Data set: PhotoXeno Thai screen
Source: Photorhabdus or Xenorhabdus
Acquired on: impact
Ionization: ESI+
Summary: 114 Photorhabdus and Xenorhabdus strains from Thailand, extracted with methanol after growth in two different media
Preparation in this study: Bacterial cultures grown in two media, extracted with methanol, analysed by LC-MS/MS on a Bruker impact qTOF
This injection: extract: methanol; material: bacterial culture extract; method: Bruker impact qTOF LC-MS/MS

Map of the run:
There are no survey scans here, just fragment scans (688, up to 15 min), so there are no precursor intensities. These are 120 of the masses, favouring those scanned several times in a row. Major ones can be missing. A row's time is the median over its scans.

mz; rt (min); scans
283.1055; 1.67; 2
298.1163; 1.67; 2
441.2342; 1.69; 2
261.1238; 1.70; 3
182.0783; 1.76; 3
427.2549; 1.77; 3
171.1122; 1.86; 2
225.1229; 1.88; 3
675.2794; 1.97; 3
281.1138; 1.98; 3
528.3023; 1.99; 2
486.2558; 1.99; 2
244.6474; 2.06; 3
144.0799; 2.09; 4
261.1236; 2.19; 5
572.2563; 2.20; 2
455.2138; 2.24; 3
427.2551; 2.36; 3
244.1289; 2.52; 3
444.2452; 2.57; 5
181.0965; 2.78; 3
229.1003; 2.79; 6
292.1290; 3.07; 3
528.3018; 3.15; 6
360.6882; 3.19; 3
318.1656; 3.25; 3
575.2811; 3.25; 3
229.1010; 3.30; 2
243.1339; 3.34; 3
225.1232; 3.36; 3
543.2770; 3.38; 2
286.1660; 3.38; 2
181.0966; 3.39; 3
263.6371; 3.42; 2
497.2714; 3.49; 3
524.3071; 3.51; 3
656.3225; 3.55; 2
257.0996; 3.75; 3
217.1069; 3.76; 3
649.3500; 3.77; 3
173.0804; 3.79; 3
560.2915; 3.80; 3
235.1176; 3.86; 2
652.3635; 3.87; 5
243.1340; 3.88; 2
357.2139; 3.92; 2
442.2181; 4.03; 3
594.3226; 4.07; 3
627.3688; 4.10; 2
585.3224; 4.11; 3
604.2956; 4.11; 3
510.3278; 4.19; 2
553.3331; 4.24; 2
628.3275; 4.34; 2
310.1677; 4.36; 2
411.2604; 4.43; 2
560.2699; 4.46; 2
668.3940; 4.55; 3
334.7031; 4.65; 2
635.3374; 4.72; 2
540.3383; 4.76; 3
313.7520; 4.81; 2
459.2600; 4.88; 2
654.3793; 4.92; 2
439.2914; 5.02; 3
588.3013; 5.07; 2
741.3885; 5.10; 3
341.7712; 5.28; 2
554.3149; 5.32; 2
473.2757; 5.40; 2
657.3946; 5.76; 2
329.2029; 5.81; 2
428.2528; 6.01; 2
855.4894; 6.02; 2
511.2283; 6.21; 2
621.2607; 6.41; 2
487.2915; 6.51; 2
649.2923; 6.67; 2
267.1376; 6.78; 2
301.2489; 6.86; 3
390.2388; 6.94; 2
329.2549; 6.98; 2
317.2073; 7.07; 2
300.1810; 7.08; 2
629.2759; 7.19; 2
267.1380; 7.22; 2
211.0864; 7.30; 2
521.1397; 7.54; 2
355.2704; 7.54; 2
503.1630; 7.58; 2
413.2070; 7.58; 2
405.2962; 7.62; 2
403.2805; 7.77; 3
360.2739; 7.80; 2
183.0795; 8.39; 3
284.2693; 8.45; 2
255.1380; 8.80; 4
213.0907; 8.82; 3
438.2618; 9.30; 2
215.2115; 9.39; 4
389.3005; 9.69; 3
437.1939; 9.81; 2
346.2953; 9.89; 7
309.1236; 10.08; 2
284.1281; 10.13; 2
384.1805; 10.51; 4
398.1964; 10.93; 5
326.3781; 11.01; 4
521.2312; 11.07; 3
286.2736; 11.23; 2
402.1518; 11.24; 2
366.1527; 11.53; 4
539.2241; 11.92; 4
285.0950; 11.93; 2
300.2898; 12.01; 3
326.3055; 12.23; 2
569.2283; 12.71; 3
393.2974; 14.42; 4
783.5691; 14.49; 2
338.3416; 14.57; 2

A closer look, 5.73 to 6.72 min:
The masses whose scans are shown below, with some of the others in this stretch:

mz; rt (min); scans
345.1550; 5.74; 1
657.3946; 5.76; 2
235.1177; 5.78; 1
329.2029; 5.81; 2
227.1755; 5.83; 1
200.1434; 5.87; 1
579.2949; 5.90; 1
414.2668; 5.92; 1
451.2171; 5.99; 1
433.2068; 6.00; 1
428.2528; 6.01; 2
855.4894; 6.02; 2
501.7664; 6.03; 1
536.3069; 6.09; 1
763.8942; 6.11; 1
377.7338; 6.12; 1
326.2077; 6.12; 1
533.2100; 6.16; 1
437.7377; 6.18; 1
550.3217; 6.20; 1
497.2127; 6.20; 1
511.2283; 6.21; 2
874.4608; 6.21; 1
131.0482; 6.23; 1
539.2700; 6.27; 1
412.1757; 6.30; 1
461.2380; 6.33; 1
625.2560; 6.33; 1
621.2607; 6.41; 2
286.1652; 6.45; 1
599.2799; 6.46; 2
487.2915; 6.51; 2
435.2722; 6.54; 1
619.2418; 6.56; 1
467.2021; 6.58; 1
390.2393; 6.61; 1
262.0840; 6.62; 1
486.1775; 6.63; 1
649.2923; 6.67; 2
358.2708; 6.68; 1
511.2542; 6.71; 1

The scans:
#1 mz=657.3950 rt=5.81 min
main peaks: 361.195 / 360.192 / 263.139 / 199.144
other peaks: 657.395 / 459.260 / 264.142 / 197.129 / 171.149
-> Likely CC(C)C(N)C(=O)NC(C(=O)NC(C(=O)N1CCCC1C(=O)N1CCCC1C(=O)NC(Cc1ccccc1)C(=O)O)C(C)C)C(C)C or a close isomer (C34H52N6O7, [M+H]+). (p = 0.72). Likely class: Polypeptides.
Peak formulas, by exact mass:
- m/z 171.149 C9H19N2O+
- m/z 197.129 C10H17N2O2+
- m/z 199.144 C10H19N2O2+
- m/z 459.260 C24H35N4O5+
- m/z 657.395 precursor

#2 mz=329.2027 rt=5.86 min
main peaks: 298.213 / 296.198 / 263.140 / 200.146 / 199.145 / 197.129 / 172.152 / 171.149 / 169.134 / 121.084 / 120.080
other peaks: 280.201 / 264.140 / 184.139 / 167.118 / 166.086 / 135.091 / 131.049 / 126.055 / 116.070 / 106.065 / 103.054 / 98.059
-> By mass alone: 169.134 C9H17N2O+, 116.070 C5H10NO2+. No formula scored well. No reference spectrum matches.

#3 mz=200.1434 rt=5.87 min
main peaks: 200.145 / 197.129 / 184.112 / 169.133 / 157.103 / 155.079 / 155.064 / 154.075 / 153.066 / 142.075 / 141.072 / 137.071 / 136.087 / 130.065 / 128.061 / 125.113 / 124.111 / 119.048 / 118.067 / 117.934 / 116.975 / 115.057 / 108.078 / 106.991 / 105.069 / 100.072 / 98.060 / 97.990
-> Precursor loses C3H9N to 141.072. No formula scored well. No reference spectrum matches.

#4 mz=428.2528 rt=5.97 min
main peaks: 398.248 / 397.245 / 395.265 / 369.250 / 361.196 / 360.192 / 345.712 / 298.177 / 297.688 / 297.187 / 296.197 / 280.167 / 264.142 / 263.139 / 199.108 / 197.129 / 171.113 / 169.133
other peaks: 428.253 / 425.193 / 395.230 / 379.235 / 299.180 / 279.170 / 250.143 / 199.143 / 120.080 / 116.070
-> Precursor loses C5H8 to 360.192. By mass alone: 116.070 C5H10NO2+. No formula scored well. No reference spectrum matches.

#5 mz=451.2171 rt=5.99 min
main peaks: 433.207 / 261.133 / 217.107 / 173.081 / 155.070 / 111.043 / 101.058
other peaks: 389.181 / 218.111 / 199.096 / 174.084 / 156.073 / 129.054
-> C20H35O11+; most likely C20H34O11 as [M+H]+. No structure assigned. (p = 1.00). Likely class: Carboxylic acids and derivatives.
Peak formulas, by exact mass:
- m/z 101.058 C5H9O2+
- m/z 111.043 C6H7O2+
- m/z 129.054 C6H9O3+
- m/z 155.070 C8H11O3+
- m/z 173.081 C8H13O4+
- m/z 199.096 C10H15O4+
- m/z 217.107 C10H17O5+
- m/z 261.133 C12H21O6+
- m/z 389.181 C18H29O9+ loss of C2H6O2
- m/z 433.207 C20H33O10+ loss of H2O
Structure candidates for C20H34O11 [M+H]+, most likely first:
- 0.08 O=C(O)CCCCC(=O)OCCOCCOC(=O)CCCCC(=O)OCCOCCO (in silico)
- 0.06 O=C(CCCCC(=O)OCCOCCOC(=O)CCCCC(=O)OCCO)OCCO (in silico)
- 0.86 none of these

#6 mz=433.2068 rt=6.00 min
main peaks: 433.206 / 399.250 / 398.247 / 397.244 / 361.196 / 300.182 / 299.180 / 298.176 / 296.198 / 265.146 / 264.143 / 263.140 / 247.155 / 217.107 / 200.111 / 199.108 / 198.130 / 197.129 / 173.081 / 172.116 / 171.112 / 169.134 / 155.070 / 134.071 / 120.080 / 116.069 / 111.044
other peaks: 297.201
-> By mass alone: 116.069 C5H10NO2+. No formula scored well. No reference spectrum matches.

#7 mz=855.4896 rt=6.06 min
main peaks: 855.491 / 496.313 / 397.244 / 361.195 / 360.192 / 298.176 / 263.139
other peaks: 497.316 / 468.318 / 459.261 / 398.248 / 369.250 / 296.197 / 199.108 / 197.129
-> [M+H]+ of C43H66N8O10; a weak lead is CC(C)C(NC(=O)C(NC(=O)C1CCCN1C(=O)C(N)C(C)O)C(C)C)C(=O)NC(C(=O)N1CCCC1C(=O)N1CCCC1C(=O)NC(Cc1ccccc1)C(=O)O)C(C)C or something close to it. (p = 0.62). Likely class: Polypeptides.
Peak formulas, by exact mass:
- m/z 197.129 C10H17N2O2+
- m/z 199.108 C9H15N2O3+
- m/z 855.491 precursor

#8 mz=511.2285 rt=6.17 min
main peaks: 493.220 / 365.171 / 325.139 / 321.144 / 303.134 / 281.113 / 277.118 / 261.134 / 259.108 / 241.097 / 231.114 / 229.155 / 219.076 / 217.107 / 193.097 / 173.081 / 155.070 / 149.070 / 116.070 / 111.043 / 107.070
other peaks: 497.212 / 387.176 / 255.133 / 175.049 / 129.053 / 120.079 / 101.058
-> Precursor loses H2O to 493.220, C6H10O4 to 365.171. By mass alone: 116.070 C5H10NO2+. Tentative formulas, best first: C24H35N2O10+, score 0.09. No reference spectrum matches.

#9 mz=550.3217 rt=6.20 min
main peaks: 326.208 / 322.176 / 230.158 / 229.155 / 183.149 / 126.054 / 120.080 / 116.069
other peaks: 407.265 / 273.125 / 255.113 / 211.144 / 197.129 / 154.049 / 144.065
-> C27H44N5O7+; most likely C27H43N5O7 as [M+H]+. No structure assigned. (p = 0.97). Likely class: Polypeptides.
Peak formulas, by exact mass:
- m/z 116.069 C5H10NO2+
- m/z 126.054 C6H8NO2+
- m/z 144.065 C6H10NO3+
- m/z 154.049 C7H8NO3+
- m/z 183.149 C10H19N2O+
- m/z 197.129 C10H17N2O2+
- m/z 211.144 C11H19N2O2+
- m/z 322.176 C16H24N3O4+

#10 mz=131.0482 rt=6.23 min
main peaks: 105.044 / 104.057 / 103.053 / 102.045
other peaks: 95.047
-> Composition C9H7O+; not identified further. (p = 1.00).
Peak formulas, by exact mass:
- m/z 103.053 C8H7+ loss of CO

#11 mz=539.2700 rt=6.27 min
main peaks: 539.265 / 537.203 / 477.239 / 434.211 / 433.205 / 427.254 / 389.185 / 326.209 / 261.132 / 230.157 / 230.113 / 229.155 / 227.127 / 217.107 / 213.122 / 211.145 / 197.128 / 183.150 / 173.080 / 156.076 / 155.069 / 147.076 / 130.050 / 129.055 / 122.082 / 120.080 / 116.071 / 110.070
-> By mass alone: 116.071 C5H10NO2+. No formula scored well. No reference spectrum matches.

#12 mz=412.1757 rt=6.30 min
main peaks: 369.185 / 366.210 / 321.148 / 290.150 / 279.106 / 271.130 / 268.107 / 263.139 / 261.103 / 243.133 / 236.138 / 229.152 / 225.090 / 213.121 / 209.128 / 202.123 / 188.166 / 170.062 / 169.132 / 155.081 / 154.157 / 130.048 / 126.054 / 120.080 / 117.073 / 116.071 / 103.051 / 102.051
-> By mass alone: 154.157 C10H20N+, 116.071 C5H10NO2+. No formula scored well. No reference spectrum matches.

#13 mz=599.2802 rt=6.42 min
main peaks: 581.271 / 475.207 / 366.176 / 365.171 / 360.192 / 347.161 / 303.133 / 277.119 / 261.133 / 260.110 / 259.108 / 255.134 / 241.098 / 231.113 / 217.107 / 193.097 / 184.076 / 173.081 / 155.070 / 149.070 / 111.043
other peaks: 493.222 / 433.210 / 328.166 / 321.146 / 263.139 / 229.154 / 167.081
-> Precursor loses H2O to 581.271. Tentative formulas, best first: C28H43N2O12+, score 0.15. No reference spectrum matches.

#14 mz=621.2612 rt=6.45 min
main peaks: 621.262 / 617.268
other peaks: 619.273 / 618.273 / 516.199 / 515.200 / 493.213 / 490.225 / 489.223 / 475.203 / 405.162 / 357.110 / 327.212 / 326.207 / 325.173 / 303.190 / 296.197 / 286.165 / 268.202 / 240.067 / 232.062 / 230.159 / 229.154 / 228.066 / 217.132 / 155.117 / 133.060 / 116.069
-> Precursor loses C5H8O4 to 489.223. By mass alone: 116.069 C5H10NO2+. No formula scored well. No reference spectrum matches.

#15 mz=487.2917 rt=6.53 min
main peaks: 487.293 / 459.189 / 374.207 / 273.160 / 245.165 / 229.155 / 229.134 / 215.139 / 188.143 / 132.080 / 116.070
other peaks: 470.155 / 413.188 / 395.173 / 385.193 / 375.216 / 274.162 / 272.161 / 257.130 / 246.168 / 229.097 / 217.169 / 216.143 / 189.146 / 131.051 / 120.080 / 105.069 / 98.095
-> C26H39N4O5+; most likely C26H38N4O5 as [M+H]+. No structure assigned. (p = 0.75).
Peak formulas, by exact mass:
- m/z 98.095 C6H12N+
- m/z 105.069 C8H9+
- m/z 116.070 C5H10NO2+
- m/z 132.080 C9H10N+
- m/z 188.143 C13H18N+
- m/z 217.169 C14H21N2+
- m/z 229.134 C14H17N2O+
- m/z 245.165 C15H21N2O+
- m/z 273.160 C16H21N2O2+
- m/z 487.293 precursor

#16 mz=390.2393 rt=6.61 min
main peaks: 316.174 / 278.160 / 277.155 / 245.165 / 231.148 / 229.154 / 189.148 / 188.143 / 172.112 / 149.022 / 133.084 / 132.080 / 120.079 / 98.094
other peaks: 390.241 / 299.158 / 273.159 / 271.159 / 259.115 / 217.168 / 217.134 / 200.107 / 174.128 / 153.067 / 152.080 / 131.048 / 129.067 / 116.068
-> Ion formula probably C21H32N3O4+. (p = 0.78).
Peak formulas, by exact mass:
- m/z 98.094 C6H12N+
- m/z 116.068 C5H10NO2+
- m/z 129.067 C5H9N2O2+
- m/z 131.048 C9H7O+
- m/z 132.080 C9H10N+
- m/z 149.022 C8H5O3+
- m/z 152.080 C7H10N3O+
- m/z 153.067 C12H9+
- m/z 172.112 C12H14N+
- m/z 174.128 C12H16N+
- m/z 188.143 C13H18N+
- m/z 200.107 C13H14NO+
- m/z 217.134 C13H17N2O+
- m/z 217.168 C14H21N2+
- m/z 229.154 C11H21N2O3+
- m/z 231.148 C14H19N2O+
- m/z 245.165 C15H21N2O+
- m/z 273.159 C16H21N2O2+
- m/z 390.241 precursor

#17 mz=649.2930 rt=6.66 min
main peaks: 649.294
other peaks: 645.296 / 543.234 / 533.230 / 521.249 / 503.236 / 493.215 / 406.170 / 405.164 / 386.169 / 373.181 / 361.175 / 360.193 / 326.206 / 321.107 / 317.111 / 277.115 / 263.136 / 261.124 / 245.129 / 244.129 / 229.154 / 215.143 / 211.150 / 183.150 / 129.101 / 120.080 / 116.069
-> Precursor loses C6H10O4 to 503.236. By mass alone: 116.069 C5H10NO2+. No formula scored well. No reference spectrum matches.

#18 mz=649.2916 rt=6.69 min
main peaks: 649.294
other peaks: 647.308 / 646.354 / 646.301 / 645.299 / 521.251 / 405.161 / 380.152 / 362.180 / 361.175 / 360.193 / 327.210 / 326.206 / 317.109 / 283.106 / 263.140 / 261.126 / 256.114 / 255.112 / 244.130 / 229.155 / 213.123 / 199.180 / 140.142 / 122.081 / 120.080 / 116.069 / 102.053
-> By mass alone: 140.142 C9H18N+, 116.069 C5H10NO2+, 102.053 C4H8NO2+. No formula scored well. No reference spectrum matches.

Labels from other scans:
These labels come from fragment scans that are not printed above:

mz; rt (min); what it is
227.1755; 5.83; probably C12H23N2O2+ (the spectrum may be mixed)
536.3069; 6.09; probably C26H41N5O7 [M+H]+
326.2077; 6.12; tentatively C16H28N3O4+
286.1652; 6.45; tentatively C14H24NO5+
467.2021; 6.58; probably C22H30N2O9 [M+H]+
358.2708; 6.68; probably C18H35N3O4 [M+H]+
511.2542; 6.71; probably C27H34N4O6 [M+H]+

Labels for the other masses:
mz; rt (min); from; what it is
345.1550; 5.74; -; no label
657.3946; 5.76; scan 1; likely CC(C)C(N)C(=O)NC(C(=O)NC(C(=O)N1CCCC1C(=O)N1CCCC1C(=O)NC(Cc1ccccc1)C(=O)O)C(C)C)C(C)C or an isomer, C34H52N6O7 [M+H]+
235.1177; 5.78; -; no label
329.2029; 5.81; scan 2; no label
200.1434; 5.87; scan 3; no label
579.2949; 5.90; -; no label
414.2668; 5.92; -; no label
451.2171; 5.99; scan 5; probably C20H34O11 [M+H]+
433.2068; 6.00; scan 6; no label
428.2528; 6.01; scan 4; no label
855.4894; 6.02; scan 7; tentatively CC(C)C(NC(=O)C(NC(=O)C1CCCN1C(=O)C(N)C(C)O)C(C)C)C(=O)NC(C(=O)N1CCCC1C(=O)N1CCCC1C(=O)NC(Cc1ccccc1)C(=O)O)C(C)C or an isomer, C43H66N8O10 [M+H]+
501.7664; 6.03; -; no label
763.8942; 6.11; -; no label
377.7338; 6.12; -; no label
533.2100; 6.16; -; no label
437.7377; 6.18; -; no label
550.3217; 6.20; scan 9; probably C27H43N5O7 [M+H]+
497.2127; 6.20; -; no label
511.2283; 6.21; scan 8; no label
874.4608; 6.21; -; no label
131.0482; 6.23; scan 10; C9H7O+
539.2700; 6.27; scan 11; no label
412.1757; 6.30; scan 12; no label
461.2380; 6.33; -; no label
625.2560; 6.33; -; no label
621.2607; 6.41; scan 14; no label
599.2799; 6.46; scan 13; no label
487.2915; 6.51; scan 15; probably C26H38N4O5 [M+H]+
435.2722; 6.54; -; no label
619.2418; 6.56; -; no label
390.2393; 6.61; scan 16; tentatively C21H32N3O4+
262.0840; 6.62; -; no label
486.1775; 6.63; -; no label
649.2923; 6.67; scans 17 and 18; no label